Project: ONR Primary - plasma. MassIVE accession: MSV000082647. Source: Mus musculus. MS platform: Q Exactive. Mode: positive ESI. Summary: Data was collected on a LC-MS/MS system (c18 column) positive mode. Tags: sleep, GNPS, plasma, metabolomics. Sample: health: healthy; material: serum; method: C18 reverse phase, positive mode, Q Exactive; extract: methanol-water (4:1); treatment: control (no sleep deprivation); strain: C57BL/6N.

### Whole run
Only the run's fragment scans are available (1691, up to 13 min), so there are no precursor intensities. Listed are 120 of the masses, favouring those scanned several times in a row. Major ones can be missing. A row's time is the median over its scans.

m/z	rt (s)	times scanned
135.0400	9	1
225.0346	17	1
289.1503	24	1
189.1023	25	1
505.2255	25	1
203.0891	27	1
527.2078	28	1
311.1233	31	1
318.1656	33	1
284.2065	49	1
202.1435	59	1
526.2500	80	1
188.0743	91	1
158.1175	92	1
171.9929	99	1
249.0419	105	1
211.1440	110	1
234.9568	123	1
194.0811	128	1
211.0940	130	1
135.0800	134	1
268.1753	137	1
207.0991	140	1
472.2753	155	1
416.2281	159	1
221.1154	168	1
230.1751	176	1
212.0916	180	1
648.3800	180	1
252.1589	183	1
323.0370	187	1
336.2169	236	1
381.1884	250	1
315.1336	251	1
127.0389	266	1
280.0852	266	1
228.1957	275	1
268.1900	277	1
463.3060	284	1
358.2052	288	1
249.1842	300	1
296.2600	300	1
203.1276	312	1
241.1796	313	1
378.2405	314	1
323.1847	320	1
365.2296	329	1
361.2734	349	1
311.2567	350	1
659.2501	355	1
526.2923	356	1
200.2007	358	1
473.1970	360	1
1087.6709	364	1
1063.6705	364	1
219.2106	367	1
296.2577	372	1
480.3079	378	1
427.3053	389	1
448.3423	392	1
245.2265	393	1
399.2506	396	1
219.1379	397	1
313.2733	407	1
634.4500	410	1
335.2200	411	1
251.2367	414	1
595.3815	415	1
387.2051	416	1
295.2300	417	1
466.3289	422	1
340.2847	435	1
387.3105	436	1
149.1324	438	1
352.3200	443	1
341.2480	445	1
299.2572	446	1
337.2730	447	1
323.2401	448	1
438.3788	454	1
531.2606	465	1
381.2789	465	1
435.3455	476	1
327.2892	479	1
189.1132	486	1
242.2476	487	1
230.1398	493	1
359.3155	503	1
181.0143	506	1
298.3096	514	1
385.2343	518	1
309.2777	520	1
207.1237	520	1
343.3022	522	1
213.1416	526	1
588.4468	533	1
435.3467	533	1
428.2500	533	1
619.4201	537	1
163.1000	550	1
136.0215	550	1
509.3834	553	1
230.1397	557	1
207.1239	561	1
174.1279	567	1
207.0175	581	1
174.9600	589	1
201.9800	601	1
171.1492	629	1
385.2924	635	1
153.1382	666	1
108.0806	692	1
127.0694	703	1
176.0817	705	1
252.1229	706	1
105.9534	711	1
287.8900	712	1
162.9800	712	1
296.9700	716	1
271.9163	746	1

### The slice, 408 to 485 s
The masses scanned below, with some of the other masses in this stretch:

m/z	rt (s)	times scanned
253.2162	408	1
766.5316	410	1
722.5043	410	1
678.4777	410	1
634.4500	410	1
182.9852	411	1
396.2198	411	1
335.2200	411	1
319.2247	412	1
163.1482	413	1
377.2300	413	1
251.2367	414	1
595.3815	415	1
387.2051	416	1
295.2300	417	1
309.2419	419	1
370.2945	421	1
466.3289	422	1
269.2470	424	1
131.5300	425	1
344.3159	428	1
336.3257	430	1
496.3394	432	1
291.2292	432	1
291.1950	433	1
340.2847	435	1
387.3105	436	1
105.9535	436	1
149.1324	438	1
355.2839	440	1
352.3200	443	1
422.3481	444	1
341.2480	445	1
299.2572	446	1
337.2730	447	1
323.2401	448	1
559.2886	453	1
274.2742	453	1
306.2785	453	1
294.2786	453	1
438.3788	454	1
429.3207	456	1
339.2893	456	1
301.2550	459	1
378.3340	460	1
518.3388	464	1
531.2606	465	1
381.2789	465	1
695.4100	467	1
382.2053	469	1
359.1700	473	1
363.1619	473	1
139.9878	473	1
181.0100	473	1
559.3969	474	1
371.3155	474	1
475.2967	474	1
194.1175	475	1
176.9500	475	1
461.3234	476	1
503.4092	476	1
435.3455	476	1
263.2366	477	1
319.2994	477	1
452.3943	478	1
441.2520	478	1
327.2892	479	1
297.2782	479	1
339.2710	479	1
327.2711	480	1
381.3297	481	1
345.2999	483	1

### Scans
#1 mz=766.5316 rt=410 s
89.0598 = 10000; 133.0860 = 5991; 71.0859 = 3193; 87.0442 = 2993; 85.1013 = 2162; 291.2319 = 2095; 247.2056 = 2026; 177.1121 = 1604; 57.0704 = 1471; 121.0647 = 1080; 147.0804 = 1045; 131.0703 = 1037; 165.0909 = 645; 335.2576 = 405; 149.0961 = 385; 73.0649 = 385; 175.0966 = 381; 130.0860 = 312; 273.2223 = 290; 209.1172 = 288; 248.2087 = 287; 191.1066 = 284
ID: Tentatively CCCCCCCCCc1ccc(OCCOCCOCCOCCOCCOCCOCCOCCOCCOCCOCCOCCO)cc1 or a related isomer (C39H72O13, [M+NH4]+). Estimated probability 0.52.
Peak assignments:
  m/z 335.2576 C21H35O3+
  m/z 291.2319 C19H31O2+
  m/z 247.2056 C17H27O+
  m/z 177.1121 C8H17O4+
  m/z 165.0909 C10H13O2+
  m/z 147.0804 C10H11O+
  m/z 133.0860 C6H13O3+
  m/z 131.0703 C6H11O3+
  m/z 121.0647 C8H9O+
  m/z 89.0598 C4H9O2+
  m/z 87.0442 C4H7O2+
  m/z 85.1013 C6H13+
  m/z 71.0859 C5H11+
  m/z 57.0704 C4H9+
Ranked candidates for C39H72O13 [M+NH4]+:
  33% CCCCCCCCCc1ccc(OCCOCCOCCOCCOCCOCCOCCOCCOCCOCCOCCOCCO)cc1
  4% CCCCCCC(C)(C)c1ccc(OCCOCCOCCOCCOCCOCCOCCOCCOCCOCCOCCOCCO)cc1
  63% other

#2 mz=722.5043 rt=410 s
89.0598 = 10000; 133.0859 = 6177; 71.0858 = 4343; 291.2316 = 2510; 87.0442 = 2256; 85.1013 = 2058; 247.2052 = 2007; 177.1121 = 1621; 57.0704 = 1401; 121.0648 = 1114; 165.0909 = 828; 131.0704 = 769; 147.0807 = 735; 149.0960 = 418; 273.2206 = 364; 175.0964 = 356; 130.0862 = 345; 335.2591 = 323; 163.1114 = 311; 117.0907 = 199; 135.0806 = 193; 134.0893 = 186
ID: Tentatively CCCCCCCCCc1ccc(OCCOCCOCCOCCOCCOCCOCCOCCOCCOCCOCCO)cc1 or a related isomer (C37H68O12, [M+NH4]+). Estimated probability 0.53. Likely class: Phenol ethers.
Peak assignments:
  m/z 291.2316 C19H31O2+
  m/z 247.2052 C17H27O+
  m/z 177.1121 C8H17O4+
  m/z 165.0909 C10H13O2+
  m/z 149.0960 C10H13O+
  m/z 147.0807 C10H11O+
  m/z 133.0859 C6H13O3+
  m/z 131.0704 C6H11O3+
  m/z 121.0648 C8H9O+
  m/z 89.0598 C4H9O2+
  m/z 87.0442 C4H7O2+
  m/z 85.1013 C6H13+
  m/z 71.0858 C5H11+
  m/z 57.0704 C4H9+
Ranked candidates for C37H68O12 [M+NH4]+:
  37% CCCCCCCCCc1ccc(OCCOCCOCCOCCOCCOCCOCCOCCOCCOCCOCCO)cc1
  11% CCCCCCC(C)(C)c1ccc(OCCOCCOCCOCCOCCOCCOCCOCCOCCOCCOCCO)cc1
  6% CCC(C)CCC(CC)c1ccc(OCCOCCOCCOCCOCCOCCOCCOCCOCCOCCOCCO)cc1
  46% other

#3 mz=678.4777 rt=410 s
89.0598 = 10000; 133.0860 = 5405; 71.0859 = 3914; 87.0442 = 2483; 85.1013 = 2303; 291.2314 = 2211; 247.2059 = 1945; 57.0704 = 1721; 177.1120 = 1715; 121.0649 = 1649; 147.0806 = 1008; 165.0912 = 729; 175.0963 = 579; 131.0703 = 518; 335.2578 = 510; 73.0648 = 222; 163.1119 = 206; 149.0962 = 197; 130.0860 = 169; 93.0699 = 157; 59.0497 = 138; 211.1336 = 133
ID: Ion C35H68NO11+, likely [M+NH4]+ of C35H64O11; structure open. Estimated probability 0.99. Likely class: Phenol ethers.
Peak assignments:
  m/z 335.2578 C21H35O3+
  m/z 291.2314 C19H31O2+
  m/z 247.2059 C17H27O+
  m/z 177.1120 C8H17O4+
  m/z 175.0963 C8H15O4+
  m/z 165.0912 C10H13O2+
  m/z 147.0806 C10H11O+
  m/z 133.0860 C6H13O3+
  m/z 131.0703 C6H11O3+
  m/z 121.0649 C8H9O+
  m/z 89.0598 C4H9O2+
  m/z 87.0442 C4H7O2+
  m/z 85.1013 C6H13+
  m/z 71.0859 C5H11+
  m/z 57.0704 C4H9+
Ranked candidates for C35H64O11 [M+NH4]+:
  29% CCCCCCCCCc1ccc(OCCOCCOCCOCCOCCOCCOCCOCCOCCOCCO)cc1
  14% CCCCCCC(C)(C)c1ccc(OCCOCCOCCOCCOCCOCCOCCOCCOCCOCCO)cc1
  6% CC(C)C(C)CC(C)(C)c1ccc(OCCOCCOCCOCCOCCOCCOCCOCCOCCOCCO)cc1
  3% CC(C)CCCCCCc1ccc(OCCOCCOCCOCCOCCOCCOCCOCCOCCOCCO)cc1
  48% other

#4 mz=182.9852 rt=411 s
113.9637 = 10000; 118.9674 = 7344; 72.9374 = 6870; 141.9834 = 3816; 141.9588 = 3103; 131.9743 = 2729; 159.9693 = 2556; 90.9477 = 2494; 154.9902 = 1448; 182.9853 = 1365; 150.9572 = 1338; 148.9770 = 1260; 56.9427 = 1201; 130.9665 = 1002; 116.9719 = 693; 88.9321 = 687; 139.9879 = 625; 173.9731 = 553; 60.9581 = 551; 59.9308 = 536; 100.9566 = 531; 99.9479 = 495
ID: Reads as inorganic or metal-containing ion. Estimated probability 0.80.

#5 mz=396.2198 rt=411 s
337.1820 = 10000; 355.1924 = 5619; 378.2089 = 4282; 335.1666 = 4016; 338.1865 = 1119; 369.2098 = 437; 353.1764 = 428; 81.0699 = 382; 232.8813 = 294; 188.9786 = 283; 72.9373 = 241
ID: Mass differences fit H2O to 378.2089. Candidate ion formulas, none certain: C21H34NO4S+ 0.87. The first would be C21H33NO4S as [M+H]+. Under C21H34NO4S+: peaks explained: 378.2089 C21H32NO3S+, 369.2098 C20H33O4S+, 355.1924 C19H31O4S+, 337.1820 C19H29O3S+, 335.1666 C19H27O3S+.

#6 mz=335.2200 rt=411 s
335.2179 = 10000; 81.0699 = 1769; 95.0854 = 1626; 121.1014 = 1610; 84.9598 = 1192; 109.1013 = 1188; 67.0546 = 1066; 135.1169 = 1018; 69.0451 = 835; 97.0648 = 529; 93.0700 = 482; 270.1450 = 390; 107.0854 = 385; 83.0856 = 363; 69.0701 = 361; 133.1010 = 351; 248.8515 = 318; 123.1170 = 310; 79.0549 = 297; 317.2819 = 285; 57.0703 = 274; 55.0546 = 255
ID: Ion C18H32NaO4+, likely [M+Na]+ of C18H32O4; structure open. Estimated probability 0.82.
Peak assignments:
  m/z 335.2179 precursor
  m/z 135.1169 C10H15+
  m/z 133.1010 C10H13+
  m/z 123.1170 C9H15+
  m/z 121.1014 C9H13+
  m/z 109.1013 C8H13+
  m/z 107.0854 C8H11+
  m/z 97.0648 C6H9O+
  m/z 95.0854 C7H11+
  m/z 93.0700 C7H9+
  m/z 83.0856 C6H11+
  m/z 81.0699 C6H9+
  m/z 79.0549 C6H7+
  m/z 69.0701 C5H9+
  m/z 67.0546 C5H7+
  m/z 57.0703 C4H9+
  m/z 55.0546 C4H7+

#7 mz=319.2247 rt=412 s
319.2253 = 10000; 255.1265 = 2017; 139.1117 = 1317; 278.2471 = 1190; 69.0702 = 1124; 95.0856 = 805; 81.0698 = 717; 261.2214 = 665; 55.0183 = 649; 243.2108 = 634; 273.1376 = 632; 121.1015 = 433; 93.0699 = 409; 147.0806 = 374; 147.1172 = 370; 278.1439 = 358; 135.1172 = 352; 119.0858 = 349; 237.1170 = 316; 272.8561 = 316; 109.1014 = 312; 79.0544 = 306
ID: Composition C18H32NaO3+; not identified further. Another ion of the same compound would help confirm this. Estimated probability 0.96.
Peak assignments:
  m/z 319.2253 precursor
  m/z 261.2214 C18H29O+
  m/z 243.2108 C18H27+
  m/z 147.1172 C11H15+
  m/z 147.0806 C10H11O+
  m/z 139.1117 C9H15O+
  m/z 135.1172 C10H15+
  m/z 121.1015 C9H13+
  m/z 119.0858 C9H11+
  m/z 109.1014 C8H13+
  m/z 95.0856 C7H11+
  m/z 93.0699 C7H9+
  m/z 81.0698 C6H9+
  m/z 79.0544 C6H7+
  m/z 69.0702 C5H9+
  m/z 55.0183 C3H3O+

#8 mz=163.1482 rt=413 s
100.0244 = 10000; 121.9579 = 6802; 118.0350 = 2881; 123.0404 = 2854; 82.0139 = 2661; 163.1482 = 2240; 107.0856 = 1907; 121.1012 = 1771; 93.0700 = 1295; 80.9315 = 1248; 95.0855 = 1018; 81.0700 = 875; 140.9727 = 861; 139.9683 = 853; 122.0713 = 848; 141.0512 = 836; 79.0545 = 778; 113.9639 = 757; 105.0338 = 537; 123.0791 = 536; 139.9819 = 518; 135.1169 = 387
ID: Composition C12H19+; not identified further. This scan alone may not settle the call. Much of the strong signal is not assigned to this ion.

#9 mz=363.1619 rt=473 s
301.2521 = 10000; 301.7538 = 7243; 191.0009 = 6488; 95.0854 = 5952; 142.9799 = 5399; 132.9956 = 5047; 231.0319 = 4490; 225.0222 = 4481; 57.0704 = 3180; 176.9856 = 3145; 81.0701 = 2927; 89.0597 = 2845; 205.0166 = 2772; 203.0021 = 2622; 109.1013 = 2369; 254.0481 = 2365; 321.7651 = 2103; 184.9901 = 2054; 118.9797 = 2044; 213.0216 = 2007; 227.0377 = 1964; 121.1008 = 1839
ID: Small ions: 121.1008 C9H13+, 109.1013 C8H13+, 95.0854 C7H11+, 89.0597 C4H9O2+, 81.0701 C6H9+, 57.0704 C4H9+. Possible markers: 89.0597 (polyethylene glycol unit).

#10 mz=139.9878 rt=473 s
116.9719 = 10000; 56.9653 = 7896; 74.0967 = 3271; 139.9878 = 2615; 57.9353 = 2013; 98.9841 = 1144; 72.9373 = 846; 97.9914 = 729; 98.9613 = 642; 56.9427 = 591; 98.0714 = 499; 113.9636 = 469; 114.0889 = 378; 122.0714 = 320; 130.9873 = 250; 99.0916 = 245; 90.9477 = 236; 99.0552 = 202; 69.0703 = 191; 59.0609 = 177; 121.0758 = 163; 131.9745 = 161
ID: Reads as inorganic or metal-containing ion. Estimated probability 0.80.

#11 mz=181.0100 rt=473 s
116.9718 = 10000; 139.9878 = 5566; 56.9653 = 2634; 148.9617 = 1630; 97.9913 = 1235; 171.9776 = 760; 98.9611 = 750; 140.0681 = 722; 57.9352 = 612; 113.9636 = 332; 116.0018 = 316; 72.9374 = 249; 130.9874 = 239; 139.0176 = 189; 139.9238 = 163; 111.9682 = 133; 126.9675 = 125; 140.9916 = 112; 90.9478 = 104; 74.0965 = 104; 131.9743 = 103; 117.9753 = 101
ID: Reads as inorganic or metal-containing ion. Estimated probability 0.80.

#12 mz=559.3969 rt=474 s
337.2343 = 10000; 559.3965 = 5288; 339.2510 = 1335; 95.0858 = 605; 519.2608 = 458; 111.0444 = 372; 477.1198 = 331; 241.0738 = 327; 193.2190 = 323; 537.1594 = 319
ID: Small ions: 95.0858 C7H11+. Candidate ion formulas, none certain: C32H56NaO6+ 0.14.

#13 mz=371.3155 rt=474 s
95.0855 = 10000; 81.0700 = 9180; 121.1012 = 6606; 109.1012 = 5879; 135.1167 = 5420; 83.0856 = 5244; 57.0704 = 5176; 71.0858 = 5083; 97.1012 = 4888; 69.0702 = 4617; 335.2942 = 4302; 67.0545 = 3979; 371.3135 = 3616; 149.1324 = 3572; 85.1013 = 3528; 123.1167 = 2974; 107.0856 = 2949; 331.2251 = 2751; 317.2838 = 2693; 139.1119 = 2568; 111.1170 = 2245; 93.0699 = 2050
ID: [M+H]+ of C22H42O4; probably Docosanedioate, O=C(O)CCCCCCCCCCCCCCCCCCCCC(=O)O or a near isomer. Estimated probability 0.70. Likely class: Fatty Acyls.
Peak assignments:
  m/z 371.3135 precursor
  m/z 335.2942 C22H39O2+
  m/z 317.2838 C22H37O+
  m/z 149.1324 C11H17+
  m/z 139.1119 C9H15O+
  m/z 135.1167 C10H15+
  m/z 123.1167 C9H15+
  m/z 121.1012 C9H13+
  m/z 111.1170 C8H15+
  m/z 109.1012 C8H13+
  m/z 107.0856 C8H11+
  m/z 97.1012 C7H13+
  m/z 95.0855 C7H11+
  m/z 93.0699 C7H9+
  m/z 85.1013 C6H13+
  m/z 83.0856 C6H11+
  m/z 81.0700 C6H9+
  m/z 71.0858 C5H11+
  m/z 69.0702 C5H9+
  m/z 67.0545 C5H7+
  m/z 57.0704 C4H9+

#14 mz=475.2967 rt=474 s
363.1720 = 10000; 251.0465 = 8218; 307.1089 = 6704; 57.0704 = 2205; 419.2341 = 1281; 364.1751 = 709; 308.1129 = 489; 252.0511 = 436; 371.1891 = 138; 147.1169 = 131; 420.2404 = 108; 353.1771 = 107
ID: Ion C28H44O4P+, likely [M+H]+ of C28H43O4P; structure open. Estimated probability 0.90. Likely class: Organic phosphoric acids and derivatives.
Peak assignments:
  m/z 419.2341 C24H36O4P+
  m/z 363.1720 C20H28O4P+
  m/z 307.1089 C16H20O4P+
  m/z 251.0465 C12H12O4P+
  m/z 57.0704 C4H9+

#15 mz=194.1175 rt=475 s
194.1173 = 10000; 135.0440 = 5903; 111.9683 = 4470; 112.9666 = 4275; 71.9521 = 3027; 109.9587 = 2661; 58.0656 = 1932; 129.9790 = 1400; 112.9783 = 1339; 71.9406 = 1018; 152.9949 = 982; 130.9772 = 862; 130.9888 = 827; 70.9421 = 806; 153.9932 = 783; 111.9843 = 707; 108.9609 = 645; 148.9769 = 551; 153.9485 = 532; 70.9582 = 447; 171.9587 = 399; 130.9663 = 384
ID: Composition C11H16NO2+; not identified further. This scan alone may not settle the call. Much of the strong signal is not assigned to this ion.

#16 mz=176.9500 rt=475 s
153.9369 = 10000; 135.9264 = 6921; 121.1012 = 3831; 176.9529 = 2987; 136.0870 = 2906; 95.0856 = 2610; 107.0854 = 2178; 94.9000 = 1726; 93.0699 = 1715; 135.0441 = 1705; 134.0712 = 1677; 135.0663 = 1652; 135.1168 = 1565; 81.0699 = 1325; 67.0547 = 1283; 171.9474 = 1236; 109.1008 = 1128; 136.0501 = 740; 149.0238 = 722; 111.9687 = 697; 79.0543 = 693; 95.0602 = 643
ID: Not annotated.

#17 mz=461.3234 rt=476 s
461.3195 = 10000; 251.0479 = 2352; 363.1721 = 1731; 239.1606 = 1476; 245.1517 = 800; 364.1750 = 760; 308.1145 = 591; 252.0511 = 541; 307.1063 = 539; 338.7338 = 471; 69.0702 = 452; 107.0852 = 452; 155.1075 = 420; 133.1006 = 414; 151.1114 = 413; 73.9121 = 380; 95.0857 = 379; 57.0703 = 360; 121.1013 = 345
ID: Small ions: 133.1006 C10H13+, 121.1013 C9H13+, 107.0852 C8H11+, 95.0857 C7H11+, 69.0702 C5H9+, 57.0703 C4H9+.

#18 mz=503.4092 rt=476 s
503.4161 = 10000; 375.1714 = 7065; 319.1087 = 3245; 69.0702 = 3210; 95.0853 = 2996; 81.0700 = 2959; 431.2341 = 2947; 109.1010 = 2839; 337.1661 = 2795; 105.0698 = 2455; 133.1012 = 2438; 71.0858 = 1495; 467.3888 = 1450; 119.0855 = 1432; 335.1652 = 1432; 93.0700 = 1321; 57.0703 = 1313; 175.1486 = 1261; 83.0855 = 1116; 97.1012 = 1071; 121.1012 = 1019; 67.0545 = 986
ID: Mass differences fit 2 H2O to 467.3888. Small ions: 133.1012 C10H13+, 121.1012 C9H13+, 119.0855 C9H11+, 109.1010 C8H13+, 105.0698 C8H9+, 97.1012 C7H13+, 95.0853 C7H11+, 93.0700 C7H9+, 83.0855 C6H11+, 81.0700 C6H9+, 71.0858 C5H11+, 69.0702 C5H9+, 67.0545 C5H7+, 57.0703 C4H9+.

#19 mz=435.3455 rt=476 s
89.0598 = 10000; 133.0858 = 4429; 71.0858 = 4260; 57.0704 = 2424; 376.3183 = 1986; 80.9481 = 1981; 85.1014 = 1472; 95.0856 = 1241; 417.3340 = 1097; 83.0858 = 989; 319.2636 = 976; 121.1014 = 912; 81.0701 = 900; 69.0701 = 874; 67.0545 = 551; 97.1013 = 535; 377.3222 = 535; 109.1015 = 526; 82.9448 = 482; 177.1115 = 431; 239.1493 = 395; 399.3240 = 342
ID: Tentative composition C27H47O4+.
Peak assignments:
  m/z 319.2636 C21H35O2+
  m/z 121.1014 C9H13+
  m/z 109.1015 C8H13+
  m/z 97.1013 C7H13+
  m/z 95.0856 C7H11+
  m/z 85.1014 C6H13+
  m/z 83.0858 C6H11+
  m/z 81.0701 C6H9+
  m/z 71.0858 C5H11+
  m/z 69.0701 C5H9+
  m/z 67.0545 C5H7+
  m/z 57.0704 C4H9+

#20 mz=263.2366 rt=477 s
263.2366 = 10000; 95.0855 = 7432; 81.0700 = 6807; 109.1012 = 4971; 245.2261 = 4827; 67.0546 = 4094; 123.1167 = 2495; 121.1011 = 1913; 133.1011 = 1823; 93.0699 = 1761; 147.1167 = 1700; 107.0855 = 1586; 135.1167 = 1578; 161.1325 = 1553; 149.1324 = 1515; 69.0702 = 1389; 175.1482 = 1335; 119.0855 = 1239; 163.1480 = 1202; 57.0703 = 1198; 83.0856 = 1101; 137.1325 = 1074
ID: Composition C18H31O+; not identified further. Estimated probability 1.00. Likely class: Fatty Acyls.
Peak assignments:
  m/z 263.2366 precursor
  m/z 245.2261 C18H29+
  m/z 175.1482 C13H19+
  m/z 163.1480 C12H19+
  m/z 161.1325 C12H17+
  m/z 149.1324 C11H17+
  m/z 147.1167 C11H15+
  m/z 137.1325 C10H17+
  m/z 135.1167 C10H15+
  m/z 133.1011 C10H13+
  m/z 123.1167 C9H15+
  m/z 121.1011 C9H13+
  m/z 119.0855 C9H11+
  m/z 109.1012 C8H13+
  m/z 107.0855 C8H11+
  m/z 95.0855 C7H11+
  m/z 93.0699 C7H9+
  m/z 83.0856 C6H11+
  m/z 81.0700 C6H9+
  m/z 69.0702 C5H9+
  m/z 67.0546 C5H7+
  m/z 57.0703 C4H9+

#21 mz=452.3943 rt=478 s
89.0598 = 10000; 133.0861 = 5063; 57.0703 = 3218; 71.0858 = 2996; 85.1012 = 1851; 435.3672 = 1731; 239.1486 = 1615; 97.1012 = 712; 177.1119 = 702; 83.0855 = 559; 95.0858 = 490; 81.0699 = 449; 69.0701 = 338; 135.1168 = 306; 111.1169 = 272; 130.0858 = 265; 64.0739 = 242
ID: Tentatively CCCCCCCCCCCCCCOCCOCCOCCOCCOCCO or a related isomer (C24H50O6, [M+NH4]+). Estimated probability 0.54. Likely class: Organooxygen compounds.
Peak assignments:
  m/z 435.3672 C24H51O6+
  m/z 239.1486 C10H23O6+
  m/z 97.1012 C7H13+
  m/z 95.0858 C7H11+
  m/z 85.1012 C6H13+
  m/z 83.0855 C6H11+
  m/z 81.0699 C6H9+
  m/z 71.0858 C5H11+
  m/z 57.0703 C4H9+

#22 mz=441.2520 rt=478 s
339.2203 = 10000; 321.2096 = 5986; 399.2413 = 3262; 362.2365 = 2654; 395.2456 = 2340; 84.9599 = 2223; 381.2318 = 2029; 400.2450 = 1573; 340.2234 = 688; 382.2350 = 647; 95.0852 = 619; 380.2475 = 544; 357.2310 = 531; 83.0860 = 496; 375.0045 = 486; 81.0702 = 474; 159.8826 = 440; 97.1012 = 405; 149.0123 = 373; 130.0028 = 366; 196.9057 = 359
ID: Mass differences fit C2H2O to 399.2413, CH2O2 to 395.2456, C2H4O2 to 381.2318. Small ions: 95.0852 C7H11+.

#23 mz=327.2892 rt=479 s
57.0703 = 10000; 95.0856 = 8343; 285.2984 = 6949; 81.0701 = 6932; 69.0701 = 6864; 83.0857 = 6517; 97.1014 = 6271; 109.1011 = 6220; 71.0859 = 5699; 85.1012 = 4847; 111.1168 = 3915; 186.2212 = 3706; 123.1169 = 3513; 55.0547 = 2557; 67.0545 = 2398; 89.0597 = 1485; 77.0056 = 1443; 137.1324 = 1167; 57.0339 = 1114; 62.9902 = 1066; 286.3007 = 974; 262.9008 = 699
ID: A weak lead: MG 17:0, C20H40O4, [M+H-H2O]+. Estimated probability 0.65.
Peak assignments:
  m/z 137.1324 C10H17+
  m/z 123.1169 C9H15+
  m/z 111.1168 C8H15+
  m/z 109.1011 C8H13+
  m/z 97.1014 C7H13+
  m/z 95.0856 C7H11+
  m/z 85.1012 C6H13+
  m/z 83.0857 C6H11+
  m/z 81.0701 C6H9+
  m/z 71.0859 C5H11+
  m/z 69.0701 C5H9+
  m/z 67.0545 C5H7+
  m/z 57.0703 C4H9+
  m/z 57.0339 C3H5O+
  m/z 55.0547 C4H7+

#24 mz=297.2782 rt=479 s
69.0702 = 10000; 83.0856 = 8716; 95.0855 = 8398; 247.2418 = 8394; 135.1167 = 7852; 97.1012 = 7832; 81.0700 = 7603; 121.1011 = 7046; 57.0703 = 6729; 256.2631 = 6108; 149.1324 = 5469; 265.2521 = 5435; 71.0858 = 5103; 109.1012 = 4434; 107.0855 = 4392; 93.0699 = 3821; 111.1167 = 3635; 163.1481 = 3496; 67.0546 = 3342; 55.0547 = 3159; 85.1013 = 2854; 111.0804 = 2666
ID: A weak lead: FA 18:1 methyl ester, C19H36O2, [M+H]+. Estimated probability 0.65.
Peak assignments:
  m/z 265.2521 C18H33O+
  m/z 247.2418 C18H31+
  m/z 163.1481 C12H19+
  m/z 149.1324 C11H17+
  m/z 135.1167 C10H15+
  m/z 121.1011 C9H13+
  m/z 111.1167 C8H15+
  m/z 111.0804 C7H11O+
  m/z 109.1012 C8H13+
  m/z 107.0855 C8H11+
  m/z 97.1012 C7H13+
  m/z 95.0855 C7H11+
  m/z 93.0699 C7H9+
  m/z 85.1013 C6H13+
  m/z 83.0856 C6H11+
  m/z 81.0700 C6H9+
  m/z 71.0858 C5H11+
  m/z 69.0702 C5H9+
  m/z 67.0546 C5H7+
  m/z 57.0703 C4H9+
  m/z 55.0547 C4H7+

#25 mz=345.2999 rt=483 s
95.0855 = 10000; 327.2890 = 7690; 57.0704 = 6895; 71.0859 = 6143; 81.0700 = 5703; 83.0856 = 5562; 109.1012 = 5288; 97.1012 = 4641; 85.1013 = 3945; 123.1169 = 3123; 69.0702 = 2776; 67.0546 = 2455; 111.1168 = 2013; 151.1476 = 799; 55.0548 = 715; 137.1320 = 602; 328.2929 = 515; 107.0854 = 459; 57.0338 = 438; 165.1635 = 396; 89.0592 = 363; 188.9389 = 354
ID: Elutes with scan 23, and the two masses fit one molecule, C20H40O4, as [M+H-H2O]+ there and [M+H]+ here. Probably MG 17:0, C20H40O4, as [M+H]+. Estimated probability 0.77.
Peak assignments:
  m/z 327.2890 C20H39O3+
  m/z 151.1476 C11H19+
  m/z 137.1320 C10H17+
  m/z 123.1169 C9H15+
  m/z 111.1168 C8H15+
  m/z 109.1012 C8H13+
  m/z 107.0854 C8H11+
  m/z 97.1012 C7H13+
  m/z 95.0855 C7H11+
  m/z 85.1013 C6H13+
  m/z 83.0856 C6H11+
  m/z 81.0700 C6H9+
  m/z 71.0859 C5H11+
  m/z 69.0702 C5H9+
  m/z 67.0546 C5H7+
  m/z 57.0704 C4H9+
  m/z 57.0338 C3H5O+
  m/z 55.0548 C4H7+

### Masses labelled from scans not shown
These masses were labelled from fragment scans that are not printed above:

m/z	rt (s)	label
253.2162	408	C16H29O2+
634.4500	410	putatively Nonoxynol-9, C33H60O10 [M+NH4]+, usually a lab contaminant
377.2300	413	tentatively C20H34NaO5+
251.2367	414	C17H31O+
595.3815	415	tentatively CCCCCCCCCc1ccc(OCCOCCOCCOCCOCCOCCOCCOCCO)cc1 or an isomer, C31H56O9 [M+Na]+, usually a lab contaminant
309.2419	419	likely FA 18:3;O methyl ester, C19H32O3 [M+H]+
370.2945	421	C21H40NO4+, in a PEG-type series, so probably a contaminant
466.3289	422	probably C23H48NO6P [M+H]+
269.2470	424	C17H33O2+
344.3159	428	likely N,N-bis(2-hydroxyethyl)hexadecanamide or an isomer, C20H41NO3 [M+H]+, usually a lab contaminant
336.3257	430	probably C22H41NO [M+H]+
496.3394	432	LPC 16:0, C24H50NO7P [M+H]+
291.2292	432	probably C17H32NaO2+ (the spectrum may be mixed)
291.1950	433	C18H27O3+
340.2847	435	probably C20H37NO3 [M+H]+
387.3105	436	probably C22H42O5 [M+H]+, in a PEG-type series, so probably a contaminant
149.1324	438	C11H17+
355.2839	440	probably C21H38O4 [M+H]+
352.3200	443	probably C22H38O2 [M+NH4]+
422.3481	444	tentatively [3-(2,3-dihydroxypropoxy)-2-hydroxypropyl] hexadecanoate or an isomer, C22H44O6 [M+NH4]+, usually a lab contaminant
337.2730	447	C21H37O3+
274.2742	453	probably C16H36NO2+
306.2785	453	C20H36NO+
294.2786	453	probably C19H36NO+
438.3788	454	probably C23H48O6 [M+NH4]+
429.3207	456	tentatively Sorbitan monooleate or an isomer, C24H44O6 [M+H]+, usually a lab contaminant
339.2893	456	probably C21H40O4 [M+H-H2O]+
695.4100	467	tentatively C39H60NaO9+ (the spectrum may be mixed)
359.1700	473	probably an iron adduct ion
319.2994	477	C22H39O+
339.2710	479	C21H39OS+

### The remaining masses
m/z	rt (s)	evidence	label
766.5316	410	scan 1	tentatively CCCCCCCCCc1ccc(OCCOCCOCCOCCOCCOCCOCCOCCOCCOCCOCCOCCO)cc1 or an isomer, C39H72O13 [M+NH4]+, usually a lab contaminant
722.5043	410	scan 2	tentatively CCCCCCCCCc1ccc(OCCOCCOCCOCCOCCOCCOCCOCCOCCOCCOCCO)cc1 or an isomer, C37H68O12 [M+NH4]+, usually a lab contaminant
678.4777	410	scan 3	probably C35H64O11 [M+NH4]+
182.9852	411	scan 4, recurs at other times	probably an inorganic or metal-containing ion (perhaps background, or a peak's tail)
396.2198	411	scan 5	unknown
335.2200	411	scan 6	probably C18H32O4 [M+Na]+
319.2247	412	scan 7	probably C18H32NaO3+
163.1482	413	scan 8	probably C12H19+ (the spectrum may be mixed)
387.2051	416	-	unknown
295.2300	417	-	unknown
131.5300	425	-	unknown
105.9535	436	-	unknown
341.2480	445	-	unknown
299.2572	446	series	likely a PEG-type polymer or detergent, in a series 44.026 Da apart in neutral mass
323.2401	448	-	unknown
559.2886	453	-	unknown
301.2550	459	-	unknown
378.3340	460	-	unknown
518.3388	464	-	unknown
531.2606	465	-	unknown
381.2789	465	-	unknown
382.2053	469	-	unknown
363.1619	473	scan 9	unknown
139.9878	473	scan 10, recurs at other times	probably an inorganic or metal-containing ion (perhaps background, or a peak's tail)
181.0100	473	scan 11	probably an inorganic or metal-containing ion
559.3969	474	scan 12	unknown
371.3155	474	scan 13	likely Docosanedioate or an isomer, C22H42O4 [M+H]+
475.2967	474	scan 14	probably C28H43O4P [M+H]+
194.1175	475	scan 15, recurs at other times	probably C11H16NO2+ (the spectrum may be mixed) (perhaps background, or a peak's tail)
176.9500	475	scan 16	unknown
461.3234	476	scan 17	unknown
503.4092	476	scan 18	unknown
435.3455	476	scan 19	tentatively C27H47O4+
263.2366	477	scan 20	C18H31O+
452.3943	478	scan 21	tentatively CCCCCCCCCCCCCCOCCOCCOCCOCCOCCO or an isomer, C24H50O6 [M+NH4]+, usually a lab contaminant
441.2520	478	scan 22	unknown
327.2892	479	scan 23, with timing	probably [M+H-H2O]+ of the molecule that gives 345.2999 (likely MG 17:0)
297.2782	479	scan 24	tentatively FA 18:1 methyl ester, C19H36O2 [M+H]+
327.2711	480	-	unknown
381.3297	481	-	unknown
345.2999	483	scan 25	likely MG 17:0, C20H40O4 [M+H]+

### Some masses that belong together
- At 483 s, 2 masses probably come from one molecule, likely MG 17:0 (C20H40O4): 345.2999 [M+H]+ and 327.2892 [M+H-H2O]+.